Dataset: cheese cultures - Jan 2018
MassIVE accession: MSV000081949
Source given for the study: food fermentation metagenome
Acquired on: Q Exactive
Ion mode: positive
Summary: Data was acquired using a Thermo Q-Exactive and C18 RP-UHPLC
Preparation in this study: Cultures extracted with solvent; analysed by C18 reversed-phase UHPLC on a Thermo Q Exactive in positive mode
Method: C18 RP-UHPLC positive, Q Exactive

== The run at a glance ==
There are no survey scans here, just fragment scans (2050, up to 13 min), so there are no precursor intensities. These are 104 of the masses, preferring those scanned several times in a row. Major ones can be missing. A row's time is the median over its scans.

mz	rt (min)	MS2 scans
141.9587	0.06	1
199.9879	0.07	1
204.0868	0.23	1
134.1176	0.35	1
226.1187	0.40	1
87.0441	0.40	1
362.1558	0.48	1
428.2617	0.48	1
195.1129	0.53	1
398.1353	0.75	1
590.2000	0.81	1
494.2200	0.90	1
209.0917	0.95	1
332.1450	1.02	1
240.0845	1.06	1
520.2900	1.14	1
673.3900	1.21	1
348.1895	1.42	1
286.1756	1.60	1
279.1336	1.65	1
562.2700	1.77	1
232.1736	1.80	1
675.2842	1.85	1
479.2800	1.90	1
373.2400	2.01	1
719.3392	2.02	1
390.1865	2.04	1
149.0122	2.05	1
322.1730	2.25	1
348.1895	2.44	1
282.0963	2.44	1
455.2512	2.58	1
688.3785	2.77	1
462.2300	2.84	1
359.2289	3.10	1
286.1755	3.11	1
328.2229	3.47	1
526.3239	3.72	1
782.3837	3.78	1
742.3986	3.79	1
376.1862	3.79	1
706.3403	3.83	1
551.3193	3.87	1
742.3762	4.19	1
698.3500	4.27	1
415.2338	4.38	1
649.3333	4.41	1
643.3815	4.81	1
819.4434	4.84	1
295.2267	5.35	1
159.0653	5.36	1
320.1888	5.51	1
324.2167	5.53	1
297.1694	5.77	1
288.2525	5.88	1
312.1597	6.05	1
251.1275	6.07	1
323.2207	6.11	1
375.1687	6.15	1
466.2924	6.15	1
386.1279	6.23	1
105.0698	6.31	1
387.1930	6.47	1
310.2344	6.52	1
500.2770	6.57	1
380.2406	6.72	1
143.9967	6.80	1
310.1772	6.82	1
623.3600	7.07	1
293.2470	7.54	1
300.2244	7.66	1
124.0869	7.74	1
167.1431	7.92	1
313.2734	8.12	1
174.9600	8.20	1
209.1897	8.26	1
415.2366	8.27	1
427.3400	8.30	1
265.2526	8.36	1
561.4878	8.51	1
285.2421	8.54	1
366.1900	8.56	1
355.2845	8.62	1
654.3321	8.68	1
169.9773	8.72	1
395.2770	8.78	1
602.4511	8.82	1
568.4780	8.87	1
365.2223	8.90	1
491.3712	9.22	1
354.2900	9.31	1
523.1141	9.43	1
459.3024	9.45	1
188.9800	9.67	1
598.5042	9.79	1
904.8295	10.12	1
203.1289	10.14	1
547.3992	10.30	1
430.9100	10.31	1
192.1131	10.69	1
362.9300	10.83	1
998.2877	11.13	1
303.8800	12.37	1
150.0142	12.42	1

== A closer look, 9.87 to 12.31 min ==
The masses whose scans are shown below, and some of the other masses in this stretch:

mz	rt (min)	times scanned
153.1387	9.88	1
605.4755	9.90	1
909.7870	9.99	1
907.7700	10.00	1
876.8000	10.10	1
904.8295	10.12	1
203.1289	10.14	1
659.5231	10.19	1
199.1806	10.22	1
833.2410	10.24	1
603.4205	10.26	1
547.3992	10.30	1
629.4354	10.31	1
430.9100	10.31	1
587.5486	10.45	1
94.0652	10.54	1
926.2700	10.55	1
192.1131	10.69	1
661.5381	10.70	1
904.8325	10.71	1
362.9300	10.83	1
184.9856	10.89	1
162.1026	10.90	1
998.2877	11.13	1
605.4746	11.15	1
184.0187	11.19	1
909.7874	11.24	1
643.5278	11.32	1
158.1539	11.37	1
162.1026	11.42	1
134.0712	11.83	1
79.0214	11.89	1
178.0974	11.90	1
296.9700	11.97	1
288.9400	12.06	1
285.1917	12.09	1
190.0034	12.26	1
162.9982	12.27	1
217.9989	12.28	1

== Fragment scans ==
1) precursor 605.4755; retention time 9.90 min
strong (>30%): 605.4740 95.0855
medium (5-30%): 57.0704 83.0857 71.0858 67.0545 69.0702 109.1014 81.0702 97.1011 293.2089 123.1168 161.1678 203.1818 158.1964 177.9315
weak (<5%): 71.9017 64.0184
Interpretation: Ion C35H66NaO6+, likely [M+Na]+ of C35H66O6; structure open. Estimated probability 0.93. Class: Glycerolipids.
Annotated peaks:
605.4740 = precursor
293.2089 = C16H30NaO3+
123.1168 = C9H15+
109.1014 = C8H13+
97.1011 = C7H13+
95.0855 = C7H11+
83.0857 = C6H11+
81.0702 = C6H9+
71.0858 = C5H11+
69.0702 = C5H9+
67.0545 = C5H7+
57.0704 = C4H9+

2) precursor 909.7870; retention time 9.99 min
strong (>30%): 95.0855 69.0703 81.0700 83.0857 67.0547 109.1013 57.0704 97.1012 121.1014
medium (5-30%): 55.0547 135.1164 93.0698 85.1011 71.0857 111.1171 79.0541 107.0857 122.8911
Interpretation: Ion C57H106NaO6+, likely [M+Na]+ of C57H106O6; structure open. Estimated probability 0.87. Class: Glycerolipids.
Annotated peaks:
135.1164 = C10H15+
121.1014 = C9H13+
111.1171 = C8H15+
109.1013 = C8H13+
107.0857 = C8H11+
97.1012 = C7H13+
95.0855 = C7H11+
93.0698 = C7H9+
85.1011 = C6H13+
83.0857 = C6H11+
81.0700 = C6H9+
79.0541 = C6H7+
71.0857 = C5H11+
69.0703 = C5H9+
67.0547 = C5H7+
57.0704 = C4H9+
55.0547 = C4H7+

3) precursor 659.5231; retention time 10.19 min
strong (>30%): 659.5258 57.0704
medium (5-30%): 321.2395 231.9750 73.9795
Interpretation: Ion formula probably C39H72NaO6+. Estimated probability 0.59.
Annotated peaks:
659.5258 = precursor
321.2395 = C18H34NaO3+
57.0704 = C4H9+
Possible structures for C39H72O6 [M+Na]+ (probability):
0.27 CCCCCCCCC1OC1CCCCCCCC(=O)OCC(C)OC(=O)CCCCCCCC1OC1CCCCCCCC
0.73 not listed

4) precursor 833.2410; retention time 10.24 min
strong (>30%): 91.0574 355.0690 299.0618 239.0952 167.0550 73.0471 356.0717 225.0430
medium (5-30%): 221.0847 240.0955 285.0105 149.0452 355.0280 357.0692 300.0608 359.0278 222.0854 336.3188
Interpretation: Likely siloxane background ion. Estimated probability 0.95.

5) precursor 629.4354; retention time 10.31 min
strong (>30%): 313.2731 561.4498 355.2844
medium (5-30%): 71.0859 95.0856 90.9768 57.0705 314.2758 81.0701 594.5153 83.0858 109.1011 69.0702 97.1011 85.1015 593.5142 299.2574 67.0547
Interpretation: By mass alone: 109.1011 C8H13+, 97.1011 C7H13+, 95.0856 C7H11+, 85.1015 C6H13+, 83.0858 C6H11+, 81.0701 C6H9+, 71.0859 C5H11+, 69.0702 C5H9+, 67.0547 C5H7+, 57.0705 C4H9+.

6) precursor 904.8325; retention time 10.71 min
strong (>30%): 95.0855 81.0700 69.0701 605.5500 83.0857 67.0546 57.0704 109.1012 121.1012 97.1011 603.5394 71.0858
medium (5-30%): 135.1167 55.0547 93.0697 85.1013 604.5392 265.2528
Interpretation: Ion C57H110NO6+, likely [M+NH4]+ of C57H106O6; structure open. Estimated probability 0.97. Class: Glycerolipids.
Annotated peaks:
605.5500 = C39H73O4+
265.2528 = C18H33O+
135.1167 = C10H15+
121.1012 = C9H13+
109.1012 = C8H13+
97.1011 = C7H13+
95.0855 = C7H11+
93.0697 = C7H9+
85.1013 = C6H13+
83.0857 = C6H11+
81.0700 = C6H9+
71.0858 = C5H11+
69.0701 = C5H9+
67.0546 = C5H7+
57.0704 = C4H9+
55.0547 = C4H7+

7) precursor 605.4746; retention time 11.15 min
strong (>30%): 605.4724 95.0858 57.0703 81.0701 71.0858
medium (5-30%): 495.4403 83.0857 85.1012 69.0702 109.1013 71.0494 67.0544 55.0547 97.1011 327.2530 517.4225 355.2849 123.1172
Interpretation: Ion C35H66NaO6+, likely [M+Na]+ of C35H66O6; structure open. Estimated probability 0.98. Class: Glycerolipids.
Annotated peaks:
605.4724 = precursor
517.4225 = C31H58NaO4+ (loss of C4H8O2)
355.2849 = C21H39O4+
327.2530 = C19H35O4+
123.1172 = C9H15+
109.1013 = C8H13+
97.1011 = C7H13+
95.0858 = C7H11+
85.1012 = C6H13+
83.0857 = C6H11+
81.0701 = C6H9+
71.0858 = C5H11+
71.0494 = C4H7O+
69.0702 = C5H9+
67.0544 = C5H7+
57.0703 = C4H9+
55.0547 = C4H7+

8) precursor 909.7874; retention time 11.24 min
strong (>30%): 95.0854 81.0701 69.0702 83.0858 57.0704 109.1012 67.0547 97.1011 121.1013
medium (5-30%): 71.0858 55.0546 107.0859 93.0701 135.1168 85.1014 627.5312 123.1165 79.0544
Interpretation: Ion C57H106NaO6+, likely [M+Na]+ of C57H106O6; structure open. Estimated probability 0.89. Class: Glycerolipids.
Annotated peaks:
627.5312 = C39H72NaO4+
135.1168 = C10H15+
123.1165 = C9H15+
121.1013 = C9H13+
109.1012 = C8H13+
107.0859 = C8H11+
97.1011 = C7H13+
95.0854 = C7H11+
93.0701 = C7H9+
85.1014 = C6H13+
83.0858 = C6H11+
81.0701 = C6H9+
79.0544 = C6H7+
71.0858 = C5H11+
69.0702 = C5H9+
67.0547 = C5H7+
57.0704 = C4H9+
55.0546 = C4H7+

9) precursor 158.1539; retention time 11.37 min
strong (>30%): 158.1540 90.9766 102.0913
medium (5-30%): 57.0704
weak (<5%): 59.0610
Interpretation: Ion C9H20NO+, likely [M+H]+ of C9H19NO; structure open.

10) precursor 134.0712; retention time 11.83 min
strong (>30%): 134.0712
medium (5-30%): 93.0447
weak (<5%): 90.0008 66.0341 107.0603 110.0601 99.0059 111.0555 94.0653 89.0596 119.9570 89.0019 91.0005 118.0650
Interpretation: Ion formula C7H8N3+; adduct and structure open. Estimated probability 1.00.
Annotated peaks:
134.0712 = precursor
107.0603 = C6H7N2+ (loss of HCN)
94.0653 = C6H8N+ (loss of CN2)
93.0447 = C5H5N2+ (loss of C2H3N)
66.0341 = C4H4N+ (loss of C3H4N2)

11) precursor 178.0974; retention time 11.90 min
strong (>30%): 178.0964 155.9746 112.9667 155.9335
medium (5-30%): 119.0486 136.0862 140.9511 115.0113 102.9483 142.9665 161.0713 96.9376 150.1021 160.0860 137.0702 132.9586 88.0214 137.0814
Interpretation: Ion formula probably C9H12N3O+. This ion alone may not settle the call.

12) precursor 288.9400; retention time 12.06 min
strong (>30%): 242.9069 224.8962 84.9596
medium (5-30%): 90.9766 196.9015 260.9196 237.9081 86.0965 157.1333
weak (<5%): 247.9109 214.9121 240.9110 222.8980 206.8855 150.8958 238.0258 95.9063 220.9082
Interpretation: Likely inorganic or metal-containing ion. Estimated probability 0.80.

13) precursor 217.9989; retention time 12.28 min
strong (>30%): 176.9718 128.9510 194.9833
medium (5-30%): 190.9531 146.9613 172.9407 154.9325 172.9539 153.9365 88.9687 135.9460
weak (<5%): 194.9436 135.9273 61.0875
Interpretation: Likely inorganic or metal-containing ion. Estimated probability 0.80.

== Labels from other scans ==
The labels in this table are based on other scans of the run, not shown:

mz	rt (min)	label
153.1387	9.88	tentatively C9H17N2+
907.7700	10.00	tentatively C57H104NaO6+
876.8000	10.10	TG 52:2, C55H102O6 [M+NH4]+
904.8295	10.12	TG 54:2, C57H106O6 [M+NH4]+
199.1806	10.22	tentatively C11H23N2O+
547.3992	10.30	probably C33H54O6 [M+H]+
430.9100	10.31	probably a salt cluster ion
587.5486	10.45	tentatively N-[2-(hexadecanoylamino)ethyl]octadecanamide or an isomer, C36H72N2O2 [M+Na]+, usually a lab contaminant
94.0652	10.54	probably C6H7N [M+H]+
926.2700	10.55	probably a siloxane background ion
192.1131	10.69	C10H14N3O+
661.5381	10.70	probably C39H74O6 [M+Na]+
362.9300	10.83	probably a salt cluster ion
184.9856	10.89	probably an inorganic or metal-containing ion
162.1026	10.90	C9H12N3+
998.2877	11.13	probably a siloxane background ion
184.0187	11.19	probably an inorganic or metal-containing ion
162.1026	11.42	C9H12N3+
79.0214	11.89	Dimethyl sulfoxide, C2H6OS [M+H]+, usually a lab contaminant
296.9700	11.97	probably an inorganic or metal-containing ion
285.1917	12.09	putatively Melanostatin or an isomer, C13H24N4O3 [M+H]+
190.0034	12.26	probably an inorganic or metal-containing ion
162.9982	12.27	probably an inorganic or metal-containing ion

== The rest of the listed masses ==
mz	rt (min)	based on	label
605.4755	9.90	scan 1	probably C35H66O6 [M+Na]+
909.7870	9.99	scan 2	probably C57H106O6 [M+Na]+
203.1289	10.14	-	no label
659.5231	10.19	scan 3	tentatively C39H72NaO6+
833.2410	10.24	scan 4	probably a siloxane background ion
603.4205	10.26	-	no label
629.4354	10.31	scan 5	no label
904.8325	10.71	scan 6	probably C57H106O6 [M+NH4]+
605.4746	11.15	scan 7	probably C35H66O6 [M+Na]+
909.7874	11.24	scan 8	probably C57H106O6 [M+Na]+
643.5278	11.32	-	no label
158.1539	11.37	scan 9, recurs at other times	probably C9H19NO [M+H]+ (perhaps background, or a peak's tail)
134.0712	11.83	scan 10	C7H8N3+
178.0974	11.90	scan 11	tentatively C9H12N3O+
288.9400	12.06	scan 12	probably an inorganic or metal-containing ion
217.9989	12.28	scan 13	probably an inorganic or metal-containing ion